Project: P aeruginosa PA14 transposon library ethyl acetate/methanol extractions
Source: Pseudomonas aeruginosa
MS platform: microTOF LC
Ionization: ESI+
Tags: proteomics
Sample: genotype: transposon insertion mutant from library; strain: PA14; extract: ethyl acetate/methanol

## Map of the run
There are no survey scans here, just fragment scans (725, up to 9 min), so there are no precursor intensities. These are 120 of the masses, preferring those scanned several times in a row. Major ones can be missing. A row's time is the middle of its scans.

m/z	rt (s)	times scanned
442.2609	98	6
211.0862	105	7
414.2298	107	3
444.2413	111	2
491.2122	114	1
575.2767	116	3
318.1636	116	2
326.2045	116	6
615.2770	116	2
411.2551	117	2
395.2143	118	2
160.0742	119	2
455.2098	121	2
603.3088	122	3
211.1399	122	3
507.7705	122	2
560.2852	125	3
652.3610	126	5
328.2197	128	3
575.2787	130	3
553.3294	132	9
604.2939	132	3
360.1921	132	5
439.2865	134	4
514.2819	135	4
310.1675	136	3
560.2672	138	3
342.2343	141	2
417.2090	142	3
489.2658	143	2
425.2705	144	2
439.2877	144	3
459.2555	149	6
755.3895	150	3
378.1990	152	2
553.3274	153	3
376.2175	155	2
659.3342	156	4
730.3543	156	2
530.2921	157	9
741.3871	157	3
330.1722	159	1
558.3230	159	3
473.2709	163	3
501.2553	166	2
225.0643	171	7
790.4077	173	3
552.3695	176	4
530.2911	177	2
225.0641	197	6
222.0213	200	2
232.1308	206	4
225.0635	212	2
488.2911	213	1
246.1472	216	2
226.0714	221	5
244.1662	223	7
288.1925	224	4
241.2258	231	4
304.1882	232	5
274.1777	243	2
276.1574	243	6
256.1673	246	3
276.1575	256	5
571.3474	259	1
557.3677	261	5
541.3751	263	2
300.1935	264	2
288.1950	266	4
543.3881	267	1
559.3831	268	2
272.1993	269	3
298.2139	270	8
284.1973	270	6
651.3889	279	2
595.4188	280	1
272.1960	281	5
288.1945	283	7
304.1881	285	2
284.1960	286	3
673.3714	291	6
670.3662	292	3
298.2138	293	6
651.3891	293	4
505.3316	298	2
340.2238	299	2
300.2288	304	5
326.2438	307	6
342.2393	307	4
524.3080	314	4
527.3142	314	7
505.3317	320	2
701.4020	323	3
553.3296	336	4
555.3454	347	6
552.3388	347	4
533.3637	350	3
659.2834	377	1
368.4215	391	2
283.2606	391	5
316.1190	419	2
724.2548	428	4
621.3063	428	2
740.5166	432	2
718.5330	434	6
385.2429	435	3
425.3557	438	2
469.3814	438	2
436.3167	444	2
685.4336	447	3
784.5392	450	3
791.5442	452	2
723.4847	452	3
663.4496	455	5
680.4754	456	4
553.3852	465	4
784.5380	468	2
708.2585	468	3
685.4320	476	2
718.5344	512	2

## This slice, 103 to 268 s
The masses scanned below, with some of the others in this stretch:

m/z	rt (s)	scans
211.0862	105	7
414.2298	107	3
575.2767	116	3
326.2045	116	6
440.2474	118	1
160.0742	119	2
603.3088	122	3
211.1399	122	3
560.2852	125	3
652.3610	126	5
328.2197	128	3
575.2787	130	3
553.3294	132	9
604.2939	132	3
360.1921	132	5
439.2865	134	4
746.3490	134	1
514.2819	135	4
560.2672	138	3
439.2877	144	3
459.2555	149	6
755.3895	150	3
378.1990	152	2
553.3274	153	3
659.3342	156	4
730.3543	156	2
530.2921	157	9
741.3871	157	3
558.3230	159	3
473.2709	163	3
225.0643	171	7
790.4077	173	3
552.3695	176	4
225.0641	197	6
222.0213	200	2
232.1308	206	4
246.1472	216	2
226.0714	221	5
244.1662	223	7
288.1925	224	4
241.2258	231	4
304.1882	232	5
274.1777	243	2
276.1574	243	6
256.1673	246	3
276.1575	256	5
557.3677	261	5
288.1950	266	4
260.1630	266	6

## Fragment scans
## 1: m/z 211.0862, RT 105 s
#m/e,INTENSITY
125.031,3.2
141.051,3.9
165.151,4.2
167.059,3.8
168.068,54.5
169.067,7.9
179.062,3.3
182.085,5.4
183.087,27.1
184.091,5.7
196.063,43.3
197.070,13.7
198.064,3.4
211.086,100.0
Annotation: [M+H]+ of C13H10N2O, probably Pyocyanin, C[n+]1c2ccccc2nc2c([O-])cccc21.
Peak formulas, by exact mass:
211.086 = C13H11N2O+ precursor
197.070 = C12H9N2O+ (CH2 lost)
179.062 = C12H7N2+ (CH4O lost)
167.059 = C11H7N2+ (C2H4O lost)
Ranked candidates for C13H10N2O [M+H]+:
Pyocyanin, C[n+]1c2ccccc2nc2c([O-])cccc21: 88%
none of these: 12%

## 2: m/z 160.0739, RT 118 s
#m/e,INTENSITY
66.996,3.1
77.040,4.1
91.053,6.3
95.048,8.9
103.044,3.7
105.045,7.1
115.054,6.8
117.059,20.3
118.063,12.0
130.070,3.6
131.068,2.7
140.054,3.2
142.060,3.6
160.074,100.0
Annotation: C10H10NO+; most likely C10H9NO as [M+H]+. No structure assigned.
Peak formulas, by exact mass:
160.074 = C10H10NO+ precursor
115.054 = C9H7+ (CH3NO lost)
95.048 = C6H7O+ (C4H3N lost)
91.053 = C7H7+ (C3H3NO lost)
77.040 = C6H5+ (C4H5NO lost)
Ranked candidates for C10H9NO [M+H]+:
Hydroxymethylquinoline, Cc1cc(O)c2ccccc2n1: 13%
none of these: 87%

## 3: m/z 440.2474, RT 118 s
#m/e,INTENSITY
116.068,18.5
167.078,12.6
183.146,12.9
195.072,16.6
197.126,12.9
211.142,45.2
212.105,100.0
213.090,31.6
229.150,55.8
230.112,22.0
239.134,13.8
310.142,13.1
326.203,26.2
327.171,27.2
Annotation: C20H34N5O6+; most likely C20H33N5O6 as [M+H]+. No structure assigned. A better scan would help confirm this.
Peak formulas, by exact mass:
327.171 = C19H23N2O3+
326.203 = C11H28N5O6+
239.134 = C7H19N4O5+
230.112 = C9H16N3O4+
213.090 = C14H13O2+
195.072 = C4H11N4O5+

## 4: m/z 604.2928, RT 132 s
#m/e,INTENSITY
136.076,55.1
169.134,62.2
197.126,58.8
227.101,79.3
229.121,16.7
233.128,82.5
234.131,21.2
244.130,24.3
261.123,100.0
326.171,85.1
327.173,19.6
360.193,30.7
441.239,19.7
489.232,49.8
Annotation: Likely beta-casochemotide-1, CC(C)C(NC(=O)C1CCCN1C(=O)C(N)Cc1ccc(O)cc1)C(=O)NC(CCC(=O)O)C(=O)N1CCCC1C(=O)O or a close isomer (C29H41N5O9, [M+H]+).
Peak formulas, by exact mass:
489.232 = C24H33N4O7+
261.123 = C14H17N2O3+
244.130 = C10H18N3O4+
233.128 = C13H17N2O2+
229.121 = C15H17O2+
169.134 = C9H17N2O+
136.076 = C8H10NO+

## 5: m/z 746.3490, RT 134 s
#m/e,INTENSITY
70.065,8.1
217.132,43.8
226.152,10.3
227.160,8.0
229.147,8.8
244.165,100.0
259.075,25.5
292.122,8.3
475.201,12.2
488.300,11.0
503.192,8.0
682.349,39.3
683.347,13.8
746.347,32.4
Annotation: C35H52N7O9S+; most likely C35H51N7O9S as [M+H]+. No structure assigned. A better scan would help confirm this.
Peak formulas, by exact mass:
746.347 = C35H52N7O9S+ precursor
244.165 = C11H22N3O3+
70.065 = C4H8N+
Ranked candidates for C35H51N7O9S [M+H]+:
CS(=O)CCC(NC(=O)C1CCC(=O)N1)C(=O)N1CCCC1C(=O)NC(Cc1ccccc1)C(=O)N1CCCC1C(=O)NC(CCCCN)C(=O)O (in silico): 14%
none of these: 86%

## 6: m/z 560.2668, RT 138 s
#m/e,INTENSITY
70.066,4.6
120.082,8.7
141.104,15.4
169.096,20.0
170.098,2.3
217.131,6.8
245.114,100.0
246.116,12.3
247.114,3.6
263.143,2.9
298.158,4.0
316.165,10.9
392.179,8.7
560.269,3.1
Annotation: Likely CC(N)C(=O)N1CCCC1C(=O)NC(Cc1ccccc1)C(=O)N1CCCC1C(=O)NC(CCC(=O)O)C(=O)O or a close isomer (C27H37N5O8, [M+H]+). Likely class: Polypeptides.
Peak formulas, by exact mass:
560.269 = C27H38N5O8+ precursor
169.096 = C8H13N2O2+
141.104 = C7H13N2O+
120.082 = C8H10N+
70.066 = C4H8N+

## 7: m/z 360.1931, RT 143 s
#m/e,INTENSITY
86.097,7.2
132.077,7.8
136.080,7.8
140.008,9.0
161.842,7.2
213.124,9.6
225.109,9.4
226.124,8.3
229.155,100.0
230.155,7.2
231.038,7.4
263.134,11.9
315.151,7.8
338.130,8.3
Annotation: Tentative composition C16H30N3O4S+. A better scan would help confirm this.
Peak formulas, by exact mass:
229.155 = C11H21N2O3+
213.124 = C10H17N2O3+
140.008 = C4H2N3O3+
136.080 = C5H14NOS+
132.077 = C4H10N3O2+
86.097 = C5H12N+
Ranked candidates for C16H29N3O4S [M+H]+:
Met-Pro-Ile, CCC(C)C(NC(=O)C1CCCN1C(=O)C(N)CCSC)C(=O)O: 25%
Met-Pro-Leu, CSCCC(N)C(=O)N1CCCC1C(=O)NC(CC(C)C)C(=O)O: 7%
none of these: 68%

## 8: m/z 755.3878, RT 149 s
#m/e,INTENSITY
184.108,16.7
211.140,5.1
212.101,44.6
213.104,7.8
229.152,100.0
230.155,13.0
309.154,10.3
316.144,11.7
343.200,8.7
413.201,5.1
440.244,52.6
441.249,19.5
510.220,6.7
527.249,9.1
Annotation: C33H55N8O12+; most likely C33H54N8O12 as [M+H]+. No structure assigned.
Peak formulas, by exact mass:
184.108 = C8H14N3O2+

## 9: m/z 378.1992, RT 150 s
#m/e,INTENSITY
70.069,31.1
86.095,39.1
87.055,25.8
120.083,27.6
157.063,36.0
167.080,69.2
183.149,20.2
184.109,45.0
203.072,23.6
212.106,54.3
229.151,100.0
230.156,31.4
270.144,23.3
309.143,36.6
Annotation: Likely magnesium adduct ion: MgC18H30N2O5+.

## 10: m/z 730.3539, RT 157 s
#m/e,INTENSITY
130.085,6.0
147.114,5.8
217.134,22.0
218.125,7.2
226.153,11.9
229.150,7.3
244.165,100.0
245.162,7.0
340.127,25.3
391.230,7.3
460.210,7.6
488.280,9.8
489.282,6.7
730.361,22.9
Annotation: C35H52N7O8S+; most likely C35H51N7O8S as [M+H]+. No structure assigned. A better scan would help confirm this.
Peak formulas, by exact mass:
730.361 = C35H52N7O8S+ precursor
245.162 = C10H21N4O3+
244.165 = C11H22N3O3+
229.150 = C10H21N4S+
218.125 = C7H16N5O3+
147.114 = C6H15N2O2+
Ranked candidates for C35H51N7O8S [M+H]+:
CSCCC(NC(=O)C1CCC(=O)N1)C(=O)N1CCCC1C(=O)NC(Cc1ccccc1)C(=O)N1CCCC1C(=O)NC(CCCCN)C(=O)O (in silico): 20%
none of these: 80%

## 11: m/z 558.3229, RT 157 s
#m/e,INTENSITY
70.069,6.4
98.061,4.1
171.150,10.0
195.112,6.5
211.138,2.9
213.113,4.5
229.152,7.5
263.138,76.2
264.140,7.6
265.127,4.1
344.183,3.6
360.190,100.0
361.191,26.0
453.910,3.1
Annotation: Likely CC(C)C(N)C(=O)NC(C(=O)N1CCCC1C(=O)N1CCCC1C(=O)NC(Cc1ccccc1)C(=O)O)C(C)C or a close isomer (C29H43N5O6, [M+H]+).
Peak formulas, by exact mass:
195.112 = C10H15N2O2+
171.150 = C9H19N2O+
98.061 = C5H8NO+

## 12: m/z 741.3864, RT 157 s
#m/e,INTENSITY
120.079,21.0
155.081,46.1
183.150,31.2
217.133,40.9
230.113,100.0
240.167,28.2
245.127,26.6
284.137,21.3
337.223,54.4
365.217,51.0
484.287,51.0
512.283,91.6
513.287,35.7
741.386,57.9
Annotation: Tentatively CCC(C)C(NC(=O)C1CCCN1C(=O)CNC(=O)C1CCCN1C(=O)C(N)Cc1ccccc1)C(=O)N1CCCC1C(=O)NC(CC(N)=O)C(=O)O or a related isomer (C36H52N8O9, [M+H]+).
Peak formulas, by exact mass:
741.386 = C36H53N8O9+ precursor
240.167 = C7H22N5O4+
217.133 = C13H17N2O+
183.150 = C10H19N2O+
155.081 = C7H11N2O2+
120.079 = C8H10N+

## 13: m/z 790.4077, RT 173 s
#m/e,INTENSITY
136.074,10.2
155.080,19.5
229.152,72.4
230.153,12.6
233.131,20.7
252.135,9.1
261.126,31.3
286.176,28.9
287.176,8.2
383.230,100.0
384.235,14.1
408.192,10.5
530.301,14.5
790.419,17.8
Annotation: Likely CCC(C)C(NC(=O)C1CCCN1C(=O)CNC(=O)C1CCCN1C(=O)C(Cc1ccccc1)NC(=O)C1CCCN1C(=O)C(N)Cc1ccc(O)cc1)C(=O)O or a close isomer (C41H55N7O9, [M+H]+).
Peak formulas, by exact mass:
790.419 = C41H56N7O9+ precursor
252.135 = C12H18N3O3+
229.152 = C11H21N2O3+

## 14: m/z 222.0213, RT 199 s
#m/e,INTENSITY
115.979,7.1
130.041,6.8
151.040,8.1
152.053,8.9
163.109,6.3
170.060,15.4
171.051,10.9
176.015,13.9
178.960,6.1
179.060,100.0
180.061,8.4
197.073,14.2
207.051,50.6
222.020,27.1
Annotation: Tentative composition C10H8NO3S+. A better scan would help confirm this. Much of the strong signal is not assigned to this ion.

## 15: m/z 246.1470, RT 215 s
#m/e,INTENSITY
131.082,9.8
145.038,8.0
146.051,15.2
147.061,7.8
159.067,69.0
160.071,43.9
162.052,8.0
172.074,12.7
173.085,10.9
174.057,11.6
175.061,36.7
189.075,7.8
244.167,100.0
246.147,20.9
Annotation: C15H20NO2+; most likely C15H19NO2 as [M+H]+. No structure assigned.

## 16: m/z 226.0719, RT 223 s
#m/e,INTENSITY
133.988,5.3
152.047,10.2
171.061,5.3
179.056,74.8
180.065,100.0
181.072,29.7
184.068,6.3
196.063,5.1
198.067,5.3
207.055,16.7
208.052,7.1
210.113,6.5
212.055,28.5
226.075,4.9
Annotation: Tentative composition C13H9N2O2+. What was isolated is the M+1 isotope of that ion.

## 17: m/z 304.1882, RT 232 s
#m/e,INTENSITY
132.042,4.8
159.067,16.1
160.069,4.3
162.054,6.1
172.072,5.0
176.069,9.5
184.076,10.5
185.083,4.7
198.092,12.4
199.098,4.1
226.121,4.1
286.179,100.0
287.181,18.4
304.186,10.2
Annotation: Tentative composition C18H26NO3+.
Peak formulas, by exact mass:
286.179 = C18H24NO2+ (H2O lost)
226.121 = C15H16NO+
176.069 = C10H10NO2+
162.054 = C9H8NO2+

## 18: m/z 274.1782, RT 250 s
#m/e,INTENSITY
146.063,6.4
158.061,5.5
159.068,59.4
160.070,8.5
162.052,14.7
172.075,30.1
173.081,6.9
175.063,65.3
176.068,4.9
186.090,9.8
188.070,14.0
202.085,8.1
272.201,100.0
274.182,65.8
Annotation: C17H24NO2+; most likely C17H23NO2 as [M+H]+. No structure assigned. Likely class: Quinolines and derivatives.
Peak formulas, by exact mass:
274.182 = C17H24NO2+ precursor
202.085 = C12H12NO2+ (C5H12 lost)
188.070 = C11H10NO2+ (C6H14 lost)
186.090 = C12H12NO+ (C5H12O lost)
172.075 = C11H10NO+
158.061 = C10H8NO+
Ranked candidates for C17H23NO2 [M+H]+:
1-hydroxy-2-octylquinolin-4-one, CCCCCCCCc1cc(=O)c2ccccc2n1O: 11%
3-hydroxy-2-octyl-1H-quinolin-4-one, CCCCCCCCc1nc2ccccc2c(O)c1O (in silico): 11%
2-heptyl-1-methoxy-4(1H)-quinolinone, CCCCCCCc1cc(=O)c2ccccc2n1OC: 7%
CCCCCCCc1[nH]c2ccccc2c(=O)c1OC (in silico): 3%
none of these: 68%

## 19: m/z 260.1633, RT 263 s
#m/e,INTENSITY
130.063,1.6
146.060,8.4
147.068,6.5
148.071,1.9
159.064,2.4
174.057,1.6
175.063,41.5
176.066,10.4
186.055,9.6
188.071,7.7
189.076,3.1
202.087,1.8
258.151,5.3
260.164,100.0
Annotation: C16H22NO2+; most likely C16H21NO2 as [M+H]+. No structure assigned.
Peak formulas, by exact mass:
260.164 = C16H22NO2+ precursor
202.087 = C12H12NO2+ (C4H10 lost)
188.071 = C11H10NO2+ (C5H12 lost)
146.060 = C9H8NO+
Ranked candidates for C16H21NO2 [M+H]+:
2-heptyl-3-hydroxy-4(1H)-Quinolone, CCCCCCCc1nc2ccccc2c(O)c1O: 18%
none of these: 82%

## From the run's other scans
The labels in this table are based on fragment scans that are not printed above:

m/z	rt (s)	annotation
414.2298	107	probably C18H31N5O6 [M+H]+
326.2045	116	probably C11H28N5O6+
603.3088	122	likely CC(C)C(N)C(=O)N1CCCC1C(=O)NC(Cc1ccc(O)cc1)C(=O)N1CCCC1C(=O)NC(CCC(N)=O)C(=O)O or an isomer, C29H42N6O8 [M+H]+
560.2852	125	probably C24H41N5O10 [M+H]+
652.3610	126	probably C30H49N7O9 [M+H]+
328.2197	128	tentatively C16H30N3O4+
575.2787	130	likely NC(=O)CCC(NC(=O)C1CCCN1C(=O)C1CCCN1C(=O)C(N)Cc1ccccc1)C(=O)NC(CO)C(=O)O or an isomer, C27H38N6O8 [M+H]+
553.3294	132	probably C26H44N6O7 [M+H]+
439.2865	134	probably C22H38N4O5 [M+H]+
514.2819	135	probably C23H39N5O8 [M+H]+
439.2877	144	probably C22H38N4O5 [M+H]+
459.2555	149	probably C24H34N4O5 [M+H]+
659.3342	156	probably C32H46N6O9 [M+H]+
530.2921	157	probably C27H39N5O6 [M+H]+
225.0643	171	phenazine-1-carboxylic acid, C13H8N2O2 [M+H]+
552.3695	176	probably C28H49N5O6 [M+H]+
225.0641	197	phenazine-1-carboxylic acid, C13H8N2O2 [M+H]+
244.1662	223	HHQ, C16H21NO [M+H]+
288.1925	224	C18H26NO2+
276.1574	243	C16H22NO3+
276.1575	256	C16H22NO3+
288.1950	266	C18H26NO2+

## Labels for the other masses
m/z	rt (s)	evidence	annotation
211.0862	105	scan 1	likely Pyocyanin, C13H10N2O [M+H]+
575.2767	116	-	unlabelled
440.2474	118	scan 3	probably C20H33N5O6 [M+H]+
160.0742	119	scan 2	probably C10H9NO [M+H]+
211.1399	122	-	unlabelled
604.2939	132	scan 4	likely beta-casochemotide-1 or an isomer, C29H41N5O9 [M+H]+
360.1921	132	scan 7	tentatively C16H30N3O4S+
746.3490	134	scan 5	probably C35H51N7O9S [M+H]+
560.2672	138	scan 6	likely CC(N)C(=O)N1CCCC1C(=O)NC(Cc1ccccc1)C(=O)N1CCCC1C(=O)NC(CCC(=O)O)C(=O)O or an isomer, C27H37N5O8 [M+H]+
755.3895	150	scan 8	probably C33H54N8O12 [M+H]+
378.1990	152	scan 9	probably a magnesium adduct ion
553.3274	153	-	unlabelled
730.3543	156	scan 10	probably C35H51N7O8S [M+H]+
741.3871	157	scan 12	tentatively CCC(C)C(NC(=O)C1CCCN1C(=O)CNC(=O)C1CCCN1C(=O)C(N)Cc1ccccc1)C(=O)N1CCCC1C(=O)NC(CC(N)=O)C(=O)O or an isomer, C36H52N8O9 [M+H]+
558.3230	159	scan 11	likely CC(C)C(N)C(=O)NC(C(=O)N1CCCC1C(=O)N1CCCC1C(=O)NC(Cc1ccccc1)C(=O)O)C(C)C or an isomer, C29H43N5O6 [M+H]+
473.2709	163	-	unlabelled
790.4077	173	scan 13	likely CCC(C)C(NC(=O)C1CCCN1C(=O)CNC(=O)C1CCCN1C(=O)C(Cc1ccccc1)NC(=O)C1CCCN1C(=O)C(N)Cc1ccc(O)cc1)C(=O)O or an isomer, C41H55N7O9 [M+H]+
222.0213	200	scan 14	tentatively C10H8NO3S+ (the spectrum may be mixed)
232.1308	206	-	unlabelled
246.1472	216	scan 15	probably C15H19NO2 [M+H]+
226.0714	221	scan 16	perhaps an isotope peak of C13H9N2O2+
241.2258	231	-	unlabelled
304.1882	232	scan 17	tentatively C18H26NO3+
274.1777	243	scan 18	probably C17H23NO2 [M+H]+
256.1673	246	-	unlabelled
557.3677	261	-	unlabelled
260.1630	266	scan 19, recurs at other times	probably C16H21NO2 [M+H]+ (perhaps background, or a peak's tail)